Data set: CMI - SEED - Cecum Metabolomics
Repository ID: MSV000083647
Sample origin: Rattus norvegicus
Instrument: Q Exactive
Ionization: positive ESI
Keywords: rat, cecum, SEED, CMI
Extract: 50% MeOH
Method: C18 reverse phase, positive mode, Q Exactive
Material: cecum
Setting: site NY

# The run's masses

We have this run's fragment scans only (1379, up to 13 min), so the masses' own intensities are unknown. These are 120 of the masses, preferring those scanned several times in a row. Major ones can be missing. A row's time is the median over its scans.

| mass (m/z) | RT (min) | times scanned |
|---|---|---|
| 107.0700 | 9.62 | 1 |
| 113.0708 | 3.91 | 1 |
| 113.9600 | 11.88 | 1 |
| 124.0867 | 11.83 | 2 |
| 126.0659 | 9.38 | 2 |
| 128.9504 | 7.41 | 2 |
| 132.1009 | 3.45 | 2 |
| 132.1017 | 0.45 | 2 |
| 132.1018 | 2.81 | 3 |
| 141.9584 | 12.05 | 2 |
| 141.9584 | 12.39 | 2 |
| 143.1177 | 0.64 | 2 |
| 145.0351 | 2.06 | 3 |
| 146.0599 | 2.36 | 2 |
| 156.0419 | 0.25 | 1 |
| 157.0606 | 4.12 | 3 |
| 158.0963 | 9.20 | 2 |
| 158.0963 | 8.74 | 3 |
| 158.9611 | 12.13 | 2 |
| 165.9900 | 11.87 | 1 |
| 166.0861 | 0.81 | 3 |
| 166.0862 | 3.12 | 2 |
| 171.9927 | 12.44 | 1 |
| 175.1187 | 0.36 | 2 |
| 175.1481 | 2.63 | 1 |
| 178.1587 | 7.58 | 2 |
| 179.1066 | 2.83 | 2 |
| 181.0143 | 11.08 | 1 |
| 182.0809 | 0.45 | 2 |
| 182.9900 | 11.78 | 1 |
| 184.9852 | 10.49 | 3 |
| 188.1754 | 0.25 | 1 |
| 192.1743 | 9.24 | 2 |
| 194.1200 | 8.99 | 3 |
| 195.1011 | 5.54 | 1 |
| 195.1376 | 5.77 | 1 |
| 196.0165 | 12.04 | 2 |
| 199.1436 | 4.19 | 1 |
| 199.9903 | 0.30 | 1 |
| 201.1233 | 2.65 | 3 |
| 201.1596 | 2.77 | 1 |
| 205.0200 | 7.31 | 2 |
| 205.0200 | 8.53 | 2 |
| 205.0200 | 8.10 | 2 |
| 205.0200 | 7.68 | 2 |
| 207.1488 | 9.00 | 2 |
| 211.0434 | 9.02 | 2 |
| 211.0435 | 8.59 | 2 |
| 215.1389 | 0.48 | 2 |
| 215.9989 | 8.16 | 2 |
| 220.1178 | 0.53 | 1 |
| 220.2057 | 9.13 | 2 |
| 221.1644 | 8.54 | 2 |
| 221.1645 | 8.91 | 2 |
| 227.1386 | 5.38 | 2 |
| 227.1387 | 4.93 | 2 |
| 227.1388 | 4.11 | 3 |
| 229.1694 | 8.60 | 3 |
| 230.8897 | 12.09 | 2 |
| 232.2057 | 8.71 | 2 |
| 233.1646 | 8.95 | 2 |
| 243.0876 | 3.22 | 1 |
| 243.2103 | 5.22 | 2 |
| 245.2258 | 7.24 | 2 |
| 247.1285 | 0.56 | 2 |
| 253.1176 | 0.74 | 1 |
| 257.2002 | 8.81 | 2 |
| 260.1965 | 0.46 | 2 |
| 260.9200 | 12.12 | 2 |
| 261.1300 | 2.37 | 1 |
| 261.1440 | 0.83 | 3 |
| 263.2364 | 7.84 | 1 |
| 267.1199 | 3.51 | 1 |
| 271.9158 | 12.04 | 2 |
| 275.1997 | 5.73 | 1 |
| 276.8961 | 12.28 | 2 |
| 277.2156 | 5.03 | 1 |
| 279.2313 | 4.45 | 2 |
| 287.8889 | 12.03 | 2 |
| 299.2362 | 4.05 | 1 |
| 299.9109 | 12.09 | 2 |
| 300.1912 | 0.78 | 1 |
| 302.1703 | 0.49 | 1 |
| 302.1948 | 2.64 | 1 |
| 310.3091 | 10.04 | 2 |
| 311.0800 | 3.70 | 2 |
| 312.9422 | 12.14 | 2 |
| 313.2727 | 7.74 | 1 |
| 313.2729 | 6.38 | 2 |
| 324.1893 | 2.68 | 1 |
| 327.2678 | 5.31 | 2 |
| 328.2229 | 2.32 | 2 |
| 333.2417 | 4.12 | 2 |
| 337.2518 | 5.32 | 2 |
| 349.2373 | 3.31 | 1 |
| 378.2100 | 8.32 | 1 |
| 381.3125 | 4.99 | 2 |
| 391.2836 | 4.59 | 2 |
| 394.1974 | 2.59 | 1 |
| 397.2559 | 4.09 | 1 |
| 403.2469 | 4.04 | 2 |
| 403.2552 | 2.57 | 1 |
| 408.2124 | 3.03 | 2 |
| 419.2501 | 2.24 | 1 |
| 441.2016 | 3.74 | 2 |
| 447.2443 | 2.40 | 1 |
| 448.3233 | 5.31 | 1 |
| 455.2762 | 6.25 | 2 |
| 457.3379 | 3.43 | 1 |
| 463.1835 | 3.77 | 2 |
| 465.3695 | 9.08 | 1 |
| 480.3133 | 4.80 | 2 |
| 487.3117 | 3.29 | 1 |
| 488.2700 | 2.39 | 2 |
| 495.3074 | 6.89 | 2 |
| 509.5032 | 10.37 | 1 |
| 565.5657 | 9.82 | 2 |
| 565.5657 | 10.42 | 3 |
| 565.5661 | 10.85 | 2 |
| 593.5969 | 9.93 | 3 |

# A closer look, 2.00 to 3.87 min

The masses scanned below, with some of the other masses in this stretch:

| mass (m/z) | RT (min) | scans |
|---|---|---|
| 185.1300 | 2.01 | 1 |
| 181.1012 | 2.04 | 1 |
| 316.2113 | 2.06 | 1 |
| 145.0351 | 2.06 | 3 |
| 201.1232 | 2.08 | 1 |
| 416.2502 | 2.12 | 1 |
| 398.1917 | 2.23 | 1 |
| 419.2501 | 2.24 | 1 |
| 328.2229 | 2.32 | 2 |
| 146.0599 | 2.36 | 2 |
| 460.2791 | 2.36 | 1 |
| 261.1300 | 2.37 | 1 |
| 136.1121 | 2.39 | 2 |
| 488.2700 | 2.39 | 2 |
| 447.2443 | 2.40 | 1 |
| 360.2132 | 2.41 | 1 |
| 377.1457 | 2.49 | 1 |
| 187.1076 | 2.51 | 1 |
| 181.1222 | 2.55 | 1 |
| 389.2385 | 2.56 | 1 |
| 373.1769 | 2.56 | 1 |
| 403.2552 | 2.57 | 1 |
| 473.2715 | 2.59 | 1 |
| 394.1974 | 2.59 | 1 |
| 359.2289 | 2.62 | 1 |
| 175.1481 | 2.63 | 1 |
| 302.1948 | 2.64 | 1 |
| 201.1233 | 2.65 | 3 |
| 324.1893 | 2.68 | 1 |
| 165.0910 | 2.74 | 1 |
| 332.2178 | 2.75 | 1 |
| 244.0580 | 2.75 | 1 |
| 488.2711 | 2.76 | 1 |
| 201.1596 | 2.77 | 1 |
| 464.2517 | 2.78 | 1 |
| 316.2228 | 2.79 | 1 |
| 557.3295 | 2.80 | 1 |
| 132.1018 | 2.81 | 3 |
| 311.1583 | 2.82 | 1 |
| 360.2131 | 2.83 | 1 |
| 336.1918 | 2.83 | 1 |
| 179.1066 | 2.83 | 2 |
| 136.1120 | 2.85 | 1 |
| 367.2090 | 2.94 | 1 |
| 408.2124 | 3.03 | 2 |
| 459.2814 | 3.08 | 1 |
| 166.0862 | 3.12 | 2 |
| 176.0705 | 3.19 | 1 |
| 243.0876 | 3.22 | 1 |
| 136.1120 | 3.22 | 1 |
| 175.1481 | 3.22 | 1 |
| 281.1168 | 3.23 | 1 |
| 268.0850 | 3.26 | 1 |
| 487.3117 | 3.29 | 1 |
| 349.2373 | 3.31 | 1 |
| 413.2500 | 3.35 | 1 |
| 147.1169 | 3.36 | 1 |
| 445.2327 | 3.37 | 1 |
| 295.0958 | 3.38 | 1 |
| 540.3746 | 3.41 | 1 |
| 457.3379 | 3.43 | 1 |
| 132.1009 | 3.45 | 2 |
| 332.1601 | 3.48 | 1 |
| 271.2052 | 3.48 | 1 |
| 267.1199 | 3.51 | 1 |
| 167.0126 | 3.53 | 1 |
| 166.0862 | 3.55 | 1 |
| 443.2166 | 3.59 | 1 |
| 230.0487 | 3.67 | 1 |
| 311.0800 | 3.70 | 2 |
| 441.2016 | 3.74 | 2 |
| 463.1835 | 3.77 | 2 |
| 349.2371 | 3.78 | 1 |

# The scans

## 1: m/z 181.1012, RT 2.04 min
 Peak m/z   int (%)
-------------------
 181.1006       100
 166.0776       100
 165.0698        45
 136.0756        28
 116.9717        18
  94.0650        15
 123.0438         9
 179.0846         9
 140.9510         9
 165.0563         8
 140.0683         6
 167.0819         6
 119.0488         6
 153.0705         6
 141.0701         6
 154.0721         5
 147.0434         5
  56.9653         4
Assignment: Ion formula probably C14H13+. This spectrum alone may not be enough to confirm it.
Assigned peaks: 181.1006 = C14H13+ precursor | 166.0776 = C13H10+• | 165.0698 = C13H9+ | 153.0705 = C12H9+ | 141.0701 = C11H9+

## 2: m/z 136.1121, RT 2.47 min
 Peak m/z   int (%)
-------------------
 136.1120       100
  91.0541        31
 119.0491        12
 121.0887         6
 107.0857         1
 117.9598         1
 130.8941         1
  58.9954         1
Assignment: Ion formula C9H14N+; adduct and structure open.
Assigned peaks: 136.1120 = C9H14N+ precursor | 121.0887 = C8H11N+• | 107.0857 = C8H11+ | 91.0541 = C7H7+

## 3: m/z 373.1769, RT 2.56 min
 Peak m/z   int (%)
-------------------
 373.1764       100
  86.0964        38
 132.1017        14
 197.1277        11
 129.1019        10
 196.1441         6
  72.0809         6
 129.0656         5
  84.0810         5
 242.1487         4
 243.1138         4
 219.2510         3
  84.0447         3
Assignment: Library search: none. No formula scored well. Small ions: 132.1017 C6H14NO2+, 129.1019 C6H13N2O+, 129.0656 C5H9N2O2+, 86.0964 C5H12N+, 84.0810 C5H10N+, 84.0447 C4H6NO+, 72.0809 C4H10N+. Often a marker: 86.0964 (leucine or isoleucine immonium); isomers are possible.

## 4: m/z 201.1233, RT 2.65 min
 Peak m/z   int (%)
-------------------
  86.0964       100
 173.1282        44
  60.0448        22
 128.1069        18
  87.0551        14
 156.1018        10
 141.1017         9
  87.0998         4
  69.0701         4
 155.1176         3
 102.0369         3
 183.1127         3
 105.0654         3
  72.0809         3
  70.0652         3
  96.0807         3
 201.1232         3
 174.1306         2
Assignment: Ion formula C9H17N2O3+; adduct and structure open. Likely class: Carboxylic acids and derivatives.
Assigned peaks: 201.1232 = C9H17N2O3+ precursor | 173.1282 = C8H17N2O2+ | 156.1018 = C8H14NO2+ | 141.1017 = C7H13N2O+ | 128.1069 = C7H14NO+ | 87.0551 = C3H7N2O+ | 86.0964 = C5H12N+ | 60.0448 = C2H6NO+

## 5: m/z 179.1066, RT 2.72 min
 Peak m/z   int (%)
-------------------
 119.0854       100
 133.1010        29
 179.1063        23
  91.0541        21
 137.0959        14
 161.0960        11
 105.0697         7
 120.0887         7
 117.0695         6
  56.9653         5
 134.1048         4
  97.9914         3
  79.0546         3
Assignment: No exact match. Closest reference: 3-hydroxy-4,6-nonadienoic acid, CCC=CC=CC(O)CC(=O)O ([M+H-H2O]+ 153.0910), shifted by +26.0157 (+C2H2). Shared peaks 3, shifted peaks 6. That gives C11H15O2+. Reads as C2H2 more (two carbons and a double bond). Treat the relationship as a lead only.
Assigned peaks: 179.1063 = C11H15O2+ precursor | 161.0960 = C11H13O+ | 137.0959 = C9H13O+ | 133.1010 = C10H13+ | 119.0854 = C9H11+ | 117.0695 = C9H9+ | 105.0697 = C8H9+ | 91.0541 = C7H7+ | 79.0546 = C6H7+

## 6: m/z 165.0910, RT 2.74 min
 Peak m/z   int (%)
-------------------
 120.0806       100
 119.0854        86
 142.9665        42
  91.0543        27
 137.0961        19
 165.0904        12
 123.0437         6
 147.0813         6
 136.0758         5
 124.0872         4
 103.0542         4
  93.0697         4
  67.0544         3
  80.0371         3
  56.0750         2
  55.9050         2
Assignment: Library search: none. No formula scored well. Mass differences fit CO to 137.0961, CH2O2 to 119.0854. Small ions: 137.0961 C9H13O+, 136.0758 C8H10NO+, 123.0437 C7H7O2+, 120.0806 C8H10N+, 119.0854 C9H11+, 91.0543 C7H7+. Often a marker: 120.0806 (phenylalanine immonium), 91.0543 (benzyl or tropylium); isomers are possible.

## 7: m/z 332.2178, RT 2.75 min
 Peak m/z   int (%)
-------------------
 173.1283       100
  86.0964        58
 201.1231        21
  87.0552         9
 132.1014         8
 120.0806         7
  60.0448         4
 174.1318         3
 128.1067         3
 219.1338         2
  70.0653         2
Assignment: C15H30N3O5+; most likely C15H29N3O5 as [M+H]+. No structure assigned. Likely class: Carboxylic acids and derivatives.
Chance of each structure for C15H29N3O5 [M+H]+: Ser-Ile-Ile, CCC(C)C(NC(=O)C(NC(=O)C(N)CO)C(C)CC)C(=O)O: 0.16 | Ser-Ile-Leu, CCC(C)C(NC(=O)C(N)CO)C(=O)NC(CC(C)C)C(=O)O: 0.10 | Ser-Leu-Leu, CC(C)CC(NC(=O)C(CC(C)C)NC(=O)C(N)CO)C(=O)O: 0.04 | Ser-Leu-Ile, CCC(C)C(NC(=O)C(CC(C)C)NC(=O)C(N)CO)C(=O)O: 0.04 | other: 0.66
Assigned peaks: 201.1231 = C9H17N2O3+ | 173.1283 = C8H17N2O2+ | 132.1014 = C6H14NO2+ | 120.0806 = C8H10N+ | 87.0552 = C3H7N2O+ | 86.0964 = C5H12N+

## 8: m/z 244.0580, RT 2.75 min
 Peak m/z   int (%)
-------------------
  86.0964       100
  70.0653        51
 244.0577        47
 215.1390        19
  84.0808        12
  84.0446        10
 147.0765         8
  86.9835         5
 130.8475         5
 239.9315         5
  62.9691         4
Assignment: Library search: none. Tentative formulas, best first: C6H15NO7P+ 0.34; C8H15KNO5+ 0.12. Small ions: 147.0765 C5H11N2O3+, 86.0964 C5H12N+, 84.0808 C5H10N+, 84.0446 C4H6NO+, 70.0653 C4H8N+. Often a marker: 86.0964 (leucine or isoleucine immonium), 70.0653 (proline immonium); isomers are possible.

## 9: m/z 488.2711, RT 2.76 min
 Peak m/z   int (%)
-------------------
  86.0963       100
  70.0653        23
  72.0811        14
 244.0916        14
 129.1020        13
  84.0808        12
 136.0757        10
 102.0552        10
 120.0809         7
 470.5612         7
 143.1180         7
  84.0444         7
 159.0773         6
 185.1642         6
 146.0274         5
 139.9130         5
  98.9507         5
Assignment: Ion formula probably C21H38N5O8+.
Assigned peaks: 244.0916 = C9H14N3O5+ | 185.1642 = C10H21N2O+ | 143.1180 = C7H15N2O+ | 136.0757 = C8H10NO+ | 129.1020 = C6H13N2O+ | 120.0809 = C8H10N+ | 102.0552 = C4H8NO2+ | 86.0963 = C5H12N+ | 84.0808 = C5H10N+ | 84.0444 = C4H6NO+ | 72.0811 = C4H10N+ | 70.0653 = C4H8N+

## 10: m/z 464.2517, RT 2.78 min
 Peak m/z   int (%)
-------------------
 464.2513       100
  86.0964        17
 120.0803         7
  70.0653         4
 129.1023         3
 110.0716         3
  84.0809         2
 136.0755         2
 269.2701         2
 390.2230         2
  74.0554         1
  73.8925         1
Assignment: C25H35N3NaO4+; most likely C25H35N3O4 as [M+Na]+. No structure assigned. Likely class: Phenols. This ion alone may not settle the call.
Assigned peaks: 464.2513 = C25H35N3NaO4+ precursor | 136.0755 = C8H10NO+ | 129.1023 = C6H13N2O+ | 120.0803 = C8H10N+ | 110.0716 = C5H8N3+ | 86.0964 = C5H12N+ | 84.0809 = C5H10N+ | 70.0653 = C4H8N+

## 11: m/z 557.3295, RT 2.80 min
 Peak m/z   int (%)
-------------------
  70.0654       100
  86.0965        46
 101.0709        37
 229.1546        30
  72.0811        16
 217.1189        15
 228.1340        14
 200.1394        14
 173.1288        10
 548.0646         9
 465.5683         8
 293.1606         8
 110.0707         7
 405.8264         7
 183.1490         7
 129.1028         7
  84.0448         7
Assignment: C25H45N6O8+; most likely C25H44N6O8 as [M+H]+. No structure assigned. Likely class: Polypeptides. This scan alone may not settle the call.
Assigned peaks: 293.1606 = C14H21N4O3+ | 229.1546 = C11H21N2O3+ | 228.1340 = C10H18N3O3+ | 200.1394 = C9H18N3O2+ | 183.1490 = C10H19N2O+ | 173.1288 = C8H17N2O2+ | 129.1028 = C6H13N2O+ | 110.0707 = C5H8N3+ | 101.0709 = C4H9N2O+ | 86.0965 = C5H12N+ | 84.0448 = C4H6NO+ | 72.0811 = C4H10N+ | 70.0654 = C4H8N+

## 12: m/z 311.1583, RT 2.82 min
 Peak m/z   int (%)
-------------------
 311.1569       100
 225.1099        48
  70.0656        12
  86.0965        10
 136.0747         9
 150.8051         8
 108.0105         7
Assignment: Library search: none. No formula scored well. Small ions: 86.0965 C5H12N+, 70.0656 C4H8N+. Often a marker: 86.0965 (leucine or isoleucine immonium), 70.0656 (proline immonium); isomers are possible.

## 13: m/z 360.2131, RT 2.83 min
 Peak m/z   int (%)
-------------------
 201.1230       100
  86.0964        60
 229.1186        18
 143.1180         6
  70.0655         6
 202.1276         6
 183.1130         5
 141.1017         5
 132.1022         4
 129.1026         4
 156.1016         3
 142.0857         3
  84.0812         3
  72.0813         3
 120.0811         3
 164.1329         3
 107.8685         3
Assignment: C16H30N3O6+; most likely C16H29N3O6 as [M+H]+. No structure assigned. Likely class: Polypeptides.
Chance of each structure for C16H29N3O6 [M+H]+: Asp-Ile-Ile, CCC(C)C(NC(=O)C(NC(=O)C(N)CC(=O)O)C(C)CC)C(=O)O: 0.11 | Asp-Leu-Ile, CCC(C)C(NC(=O)C(CC(C)C)NC(=O)C(N)CC(=O)O)C(=O)O: 0.08 | Asp-Leu-Leu, CC(C)CC(NC(=O)C(CC(C)C)NC(=O)C(N)CC(=O)O)C(=O)O: 0.07 | Asp-Ile-Leu, CCC(C)C(NC(=O)C(N)CC(=O)O)C(=O)NC(CC(C)C)C(=O)O: 0.07 | other: 0.67
Assigned peaks: 229.1186 = C10H17N2O4+ | 201.1230 = C9H17N2O3+ | 183.1130 = C9H15N2O2+ | 143.1180 = C7H15N2O+ | 141.1017 = C7H13N2O+ | 132.1022 = C6H14NO2+ | 86.0964 = C5H12N+ | 70.0655 = C4H8N+

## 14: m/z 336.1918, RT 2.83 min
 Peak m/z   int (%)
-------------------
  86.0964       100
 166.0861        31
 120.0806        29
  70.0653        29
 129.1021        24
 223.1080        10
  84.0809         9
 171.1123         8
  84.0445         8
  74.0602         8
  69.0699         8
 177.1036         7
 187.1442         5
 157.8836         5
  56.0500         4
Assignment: Tentatively Ile-Gly-Phe, CCC(C)C(N)C(=O)NCC(=O)NC(Cc1ccccc1)C(=O)O or a related isomer (C17H25N3O4, [M+H]+). Likely class: Polypeptides.
Assigned peaks: 223.1080 = C11H15N2O3+ | 187.1442 = C9H19N2O2+ | 171.1123 = C8H15N2O2+ | 166.0861 = C9H12NO2+ | 129.1021 = C6H13N2O+ | 120.0806 = C8H10N+ | 86.0964 = C5H12N+ | 84.0809 = C5H10N+ | 84.0445 = C4H6NO+ | 74.0602 = C3H8NO+ | 70.0653 = C4H8N+ | 69.0699 = C5H9+ | 56.0500 = C3H6N+

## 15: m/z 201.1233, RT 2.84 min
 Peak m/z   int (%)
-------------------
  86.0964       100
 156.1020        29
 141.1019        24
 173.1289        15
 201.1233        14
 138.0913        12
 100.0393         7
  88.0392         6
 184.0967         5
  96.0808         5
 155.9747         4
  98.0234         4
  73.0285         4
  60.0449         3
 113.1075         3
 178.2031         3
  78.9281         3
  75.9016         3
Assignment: Ion formula C9H17N2O3+; adduct and structure open.
Assigned peaks: 201.1233 = C9H17N2O3+ precursor | 184.0967 = C9H14NO3+ | 173.1289 = C8H17N2O2+ | 156.1020 = C8H14NO2+ | 141.1019 = C7H13N2O+ | 138.0913 = C8H12NO+ | 100.0393 = C4H6NO2+ | 98.0234 = C4H4NO2+ | 96.0808 = C6H10N+ | 88.0392 = C3H6NO2+ | 86.0964 = C5H12N+

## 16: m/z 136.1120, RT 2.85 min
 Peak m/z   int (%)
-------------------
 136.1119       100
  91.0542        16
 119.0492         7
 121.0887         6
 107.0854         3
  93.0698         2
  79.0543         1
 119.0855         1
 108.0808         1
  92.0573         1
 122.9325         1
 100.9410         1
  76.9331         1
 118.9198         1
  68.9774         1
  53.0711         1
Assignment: Ion formula C9H14N+; adduct and structure open.
Assigned peaks: 136.1119 = C9H14N+ precursor | 121.0887 = C8H11N+• | 119.0855 = C9H11+ | 108.0808 = C7H10N+ | 107.0854 = C8H11+ | 93.0698 = C7H9+ | 91.0542 = C7H7+ | 79.0543 = C6H7+

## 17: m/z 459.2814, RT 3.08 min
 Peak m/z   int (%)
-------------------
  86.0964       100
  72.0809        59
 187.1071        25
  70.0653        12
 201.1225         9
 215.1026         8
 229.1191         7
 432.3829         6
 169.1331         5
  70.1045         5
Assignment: Tentatively CCC(C)C(N)C(=O)NC(CC(C)C)C(=O)NC(CC(=O)O)C(=O)NC(C(=O)O)C(C)C or a related isomer (C21H38N4O7, [M+H]+). Likely class: Polypeptides.
Assigned peaks: 215.1026 = C9H15N2O4+ | 201.1225 = C9H17N2O3+ | 187.1071 = C8H15N2O3+ | 169.1331 = C9H17N2O+ | 86.0964 = C5H12N+ | 72.0809 = C4H10N+ | 70.0653 = C4H8N+

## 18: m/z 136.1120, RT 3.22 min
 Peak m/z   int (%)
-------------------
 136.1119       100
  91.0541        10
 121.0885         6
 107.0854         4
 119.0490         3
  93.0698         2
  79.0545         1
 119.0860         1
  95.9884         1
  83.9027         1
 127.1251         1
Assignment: Ion formula C9H14N+; adduct and structure open.
Assigned peaks: 136.1119 = C9H14N+ precursor | 121.0885 = C8H11N+• | 119.0860 = C9H11+ | 107.0854 = C8H11+ | 93.0698 = C7H9+ | 91.0541 = C7H7+ | 79.0545 = C6H7+

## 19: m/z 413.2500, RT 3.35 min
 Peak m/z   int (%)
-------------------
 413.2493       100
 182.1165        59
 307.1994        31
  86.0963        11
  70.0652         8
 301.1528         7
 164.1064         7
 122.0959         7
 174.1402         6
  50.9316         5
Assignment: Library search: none. No formula scored well. Small ions: 122.0959 C8H12N+, 86.0963 C5H12N+, 70.0652 C4H8N+. Often a marker: 86.0963 (leucine or isoleucine immonium); isomers are possible.

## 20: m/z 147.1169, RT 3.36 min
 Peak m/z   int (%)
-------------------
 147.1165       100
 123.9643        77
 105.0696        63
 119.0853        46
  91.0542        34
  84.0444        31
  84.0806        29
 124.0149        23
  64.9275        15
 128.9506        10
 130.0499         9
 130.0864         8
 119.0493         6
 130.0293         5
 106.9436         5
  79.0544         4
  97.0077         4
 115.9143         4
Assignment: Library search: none. No formula scored well. Mass differences fit C2H4 to 119.0853, C3H6 to 105.0696, C4H8 to 91.0542. Small ions: 119.0853 C9H11+, 105.0696 C8H9+, 91.0542 C7H7+, 79.0544 C6H7+. Often a marker: 91.0542 (benzyl or tropylium); isomers are possible.

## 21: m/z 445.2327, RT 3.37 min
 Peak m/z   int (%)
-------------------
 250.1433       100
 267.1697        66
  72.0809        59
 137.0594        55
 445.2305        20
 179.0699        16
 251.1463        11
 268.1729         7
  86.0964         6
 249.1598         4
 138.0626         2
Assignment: Tentatively JBIR-94, COc1cc(CCC(=O)NCCCCNC(=O)CCc2ccc(O)c(OC)c2)ccc1O (C24H32N2O6, [M+H]+). Likely class: Phenols.
Chance of each structure for C24H32N2O6 [M+H]+: JBIR-94, COc1cc(CCC(=O)NCCCCNC(=O)CCc2ccc(O)c(OC)c2)ccc1O: 0.70 | other: 0.30
Assigned peaks: 445.2305 = C24H33N2O6+ precursor | 267.1697 = C14H23N2O3+ | 250.1433 = C14H20NO3+ | 249.1598 = C14H21N2O2+ | 179.0699 = C10H11O3+ | 137.0594 = C8H9O2+ | 86.0964 = C5H12N+ | 72.0809 = C4H10N+

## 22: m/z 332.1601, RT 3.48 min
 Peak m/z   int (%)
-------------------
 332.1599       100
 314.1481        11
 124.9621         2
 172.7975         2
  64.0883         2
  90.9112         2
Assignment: Ion formula probably C17H22N3O4+.

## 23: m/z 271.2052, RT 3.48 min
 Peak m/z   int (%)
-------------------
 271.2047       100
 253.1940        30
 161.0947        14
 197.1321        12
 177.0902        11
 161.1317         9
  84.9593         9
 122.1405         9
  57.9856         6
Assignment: Ion formula probably C19H27O+.
Chance of each structure for C19H26O [M+H]+: CC12CCC3C(=CC=C4CCCCC43C)C1CCC2=O: 0.12 | C=C1CCC2C(=CCC3C2CCC2(C)C(=O)CCC32)C1: 0.07 | CC12C=C(O)C=C1C1=CCC3CCCCC3(C)C1CC2: 0.06 | Androsta-3,5-dien-17-one, CC12CCC3C(CC=C4C=CCCC43C)C1CCC2=O: 0.03 | other: 0.72
Assigned peaks: 271.2047 = C19H27O+ precursor | 253.1940 = C19H25+ | 197.1321 = C15H17+ | 161.1317 = C12H17+

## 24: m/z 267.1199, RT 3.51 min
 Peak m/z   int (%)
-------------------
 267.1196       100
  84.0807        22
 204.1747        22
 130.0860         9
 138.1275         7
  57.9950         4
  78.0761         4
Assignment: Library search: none. No formula scored well. Small ions: 130.0860 C6H12NO2+, 84.0807 C5H10N+. Often a marker: 84.0807 (lysine or pipecolate immonium); isomers are possible.

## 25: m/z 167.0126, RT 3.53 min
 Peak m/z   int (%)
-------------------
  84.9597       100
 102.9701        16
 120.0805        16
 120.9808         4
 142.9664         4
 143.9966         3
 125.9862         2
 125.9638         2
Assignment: Reads as calcium adduct ion (CaC5H7N2O2+).

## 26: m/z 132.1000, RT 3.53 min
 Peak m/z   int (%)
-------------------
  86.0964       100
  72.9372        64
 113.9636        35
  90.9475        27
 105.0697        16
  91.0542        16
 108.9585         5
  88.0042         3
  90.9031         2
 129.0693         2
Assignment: C6H14NO2+; most likely C6H13NO2 as [M+H]+. No structure assigned. Much of the strong signal is not assigned to this ion.

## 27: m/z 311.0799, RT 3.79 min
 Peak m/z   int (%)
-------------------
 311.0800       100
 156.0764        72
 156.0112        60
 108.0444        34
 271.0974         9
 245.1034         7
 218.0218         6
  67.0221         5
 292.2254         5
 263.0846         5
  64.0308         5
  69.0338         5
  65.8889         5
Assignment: Sulfadimethoxine, C12H14N4O4S, [M+H]+, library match (level 2). SMILES Nc1ccc(S(=O)(=O)Nc2cc(OC)nc(OC)n2)cc1. Class: Benzene and substituted derivatives.
Assigned peaks: 311.0800 = C12H15N4O4S+ precursor | 245.1034 = C12H13N4O2+ | 218.0218 = C6H8N3O4S+ from *S(=O)(=O)Nc1cc(OC)nc(OC)n1 | 156.0764 = C6H10N3O2+ from *Nc1cc(OC)nc(OC)n1 | 156.0112 = C6H6NO2S+ from *S(=O)(=O)c1ccc(N)cc1 | 108.0444 = C6H6NO+

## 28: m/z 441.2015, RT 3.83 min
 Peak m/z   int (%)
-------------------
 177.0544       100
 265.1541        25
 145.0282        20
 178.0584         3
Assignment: Best structure, with high confidence: Diferuloyl putrescine, COc1cc(C=CC(=O)NCCCCNC(=O)C=Cc2ccc(O)c(OC)c2)ccc1O (C24H28N2O6, [M+H]+). Likely class: Cinnamic acids and derivatives.
Chance of each structure for C24H28N2O6 [M+H]+: Diferuloyl putrescine, COc1cc(C=CC(=O)NCCCCNC(=O)C=Cc2ccc(O)c(OC)c2)ccc1O: 0.94 | other: 0.06
Assigned peaks: 265.1541 = C14H21N2O3+ from *NCCCCNC(=O)C=Cc1ccc(O)c(OC)c1 | 177.0544 = C10H9O3+ feruloyl acylium | 145.0282 = C9H5O2+

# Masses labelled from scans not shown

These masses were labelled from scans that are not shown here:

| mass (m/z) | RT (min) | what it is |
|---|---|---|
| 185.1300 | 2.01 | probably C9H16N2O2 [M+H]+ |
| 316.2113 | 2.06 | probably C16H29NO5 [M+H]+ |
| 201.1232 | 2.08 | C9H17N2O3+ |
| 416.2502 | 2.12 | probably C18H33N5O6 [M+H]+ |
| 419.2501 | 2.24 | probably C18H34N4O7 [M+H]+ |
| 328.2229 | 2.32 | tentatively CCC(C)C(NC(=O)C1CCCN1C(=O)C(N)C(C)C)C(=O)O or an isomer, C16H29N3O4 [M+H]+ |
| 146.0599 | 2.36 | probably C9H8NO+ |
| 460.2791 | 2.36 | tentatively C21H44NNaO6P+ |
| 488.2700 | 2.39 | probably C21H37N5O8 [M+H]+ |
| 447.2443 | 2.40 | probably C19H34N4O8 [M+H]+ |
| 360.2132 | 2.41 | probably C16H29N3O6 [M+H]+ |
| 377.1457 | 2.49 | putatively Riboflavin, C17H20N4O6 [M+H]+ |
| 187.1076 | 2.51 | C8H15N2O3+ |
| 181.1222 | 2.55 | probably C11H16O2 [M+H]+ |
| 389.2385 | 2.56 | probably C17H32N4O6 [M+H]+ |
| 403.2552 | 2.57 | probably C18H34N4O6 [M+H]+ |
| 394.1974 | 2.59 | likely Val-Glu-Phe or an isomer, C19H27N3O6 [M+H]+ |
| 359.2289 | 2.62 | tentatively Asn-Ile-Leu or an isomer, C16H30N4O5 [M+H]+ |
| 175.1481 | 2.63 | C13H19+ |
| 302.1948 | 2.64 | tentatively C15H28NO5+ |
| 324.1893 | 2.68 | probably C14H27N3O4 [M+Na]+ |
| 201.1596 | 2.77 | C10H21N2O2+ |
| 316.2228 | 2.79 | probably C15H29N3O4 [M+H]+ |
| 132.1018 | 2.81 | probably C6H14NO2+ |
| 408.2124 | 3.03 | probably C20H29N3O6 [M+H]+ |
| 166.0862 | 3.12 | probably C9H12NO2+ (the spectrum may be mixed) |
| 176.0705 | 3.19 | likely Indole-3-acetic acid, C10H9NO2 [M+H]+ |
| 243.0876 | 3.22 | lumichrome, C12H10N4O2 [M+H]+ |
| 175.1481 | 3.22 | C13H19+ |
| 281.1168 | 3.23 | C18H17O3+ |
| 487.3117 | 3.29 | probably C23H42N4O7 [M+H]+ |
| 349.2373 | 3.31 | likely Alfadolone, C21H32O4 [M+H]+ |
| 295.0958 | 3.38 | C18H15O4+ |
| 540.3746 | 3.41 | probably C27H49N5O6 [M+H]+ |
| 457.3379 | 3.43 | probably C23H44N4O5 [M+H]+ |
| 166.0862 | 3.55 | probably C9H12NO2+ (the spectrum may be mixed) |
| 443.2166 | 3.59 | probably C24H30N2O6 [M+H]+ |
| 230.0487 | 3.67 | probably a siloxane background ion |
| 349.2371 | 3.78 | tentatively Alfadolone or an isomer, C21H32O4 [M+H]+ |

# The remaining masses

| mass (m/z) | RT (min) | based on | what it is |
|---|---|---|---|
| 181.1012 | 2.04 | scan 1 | tentatively C14H13+ |
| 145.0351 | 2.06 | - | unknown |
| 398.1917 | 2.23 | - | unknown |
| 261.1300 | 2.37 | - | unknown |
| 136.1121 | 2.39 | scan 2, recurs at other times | C9H14N+ (perhaps background, or a peak's tail) |
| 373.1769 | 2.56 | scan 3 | unknown |
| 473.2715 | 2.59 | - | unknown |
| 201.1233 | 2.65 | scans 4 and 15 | C9H17N2O3+ |
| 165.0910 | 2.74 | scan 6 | unknown |
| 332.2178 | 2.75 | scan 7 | probably C15H29N3O5 [M+H]+ |
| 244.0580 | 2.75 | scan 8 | unknown |
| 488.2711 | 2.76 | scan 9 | tentatively C21H38N5O8+ |
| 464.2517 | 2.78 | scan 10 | probably C25H35N3O4 [M+Na]+ |
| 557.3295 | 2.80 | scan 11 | probably C25H44N6O8 [M+H]+ |
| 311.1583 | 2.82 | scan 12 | unknown |
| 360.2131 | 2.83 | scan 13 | probably C16H29N3O6 [M+H]+ |
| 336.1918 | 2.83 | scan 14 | tentatively Ile-Gly-Phe or an isomer, C17H25N3O4 [M+H]+ |
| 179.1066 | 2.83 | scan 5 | C11H15O2+ |
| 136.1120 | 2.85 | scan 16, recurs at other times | C9H14N+ (perhaps background, or a peak's tail) |
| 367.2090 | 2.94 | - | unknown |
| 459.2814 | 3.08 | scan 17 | tentatively CCC(C)C(N)C(=O)NC(CC(C)C)C(=O)NC(CC(=O)O)C(=O)NC(C(=O)O)C(C)C or an isomer, C21H38N4O7 [M+H]+ |
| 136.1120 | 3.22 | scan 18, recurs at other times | C9H14N+ (perhaps background, or a peak's tail) |
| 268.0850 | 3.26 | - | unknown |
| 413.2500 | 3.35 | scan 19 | unknown |
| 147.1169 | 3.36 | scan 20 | unknown |
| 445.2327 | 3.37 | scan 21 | tentatively JBIR-94, C24H32N2O6 [M+H]+ |
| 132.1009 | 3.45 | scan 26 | probably C6H13NO2 [M+H]+ (the spectrum may be mixed) |
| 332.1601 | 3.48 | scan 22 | tentatively C17H22N3O4+ |
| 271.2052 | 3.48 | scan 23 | tentatively C19H27O+ |
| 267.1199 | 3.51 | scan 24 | unknown |
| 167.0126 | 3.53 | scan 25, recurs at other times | probably a calcium adduct ion (perhaps background, or a peak's tail) |
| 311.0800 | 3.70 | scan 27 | putatively Sulfadimethoxine, C12H14N4O4S [M+H]+, often an added standard |
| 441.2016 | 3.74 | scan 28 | Diferuloyl putrescine, C24H28N2O6 [M+H]+ |
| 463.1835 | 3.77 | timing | probably [M+Na]+ of the molecule that gives 441.2016 (Diferuloyl putrescine) |

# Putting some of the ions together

- At 3.74 min, 2 masses probably come from one molecule, Diferuloyl putrescine (C24H28N2O6): 441.2016 [M+H]+ and 463.1835 [M+Na]+.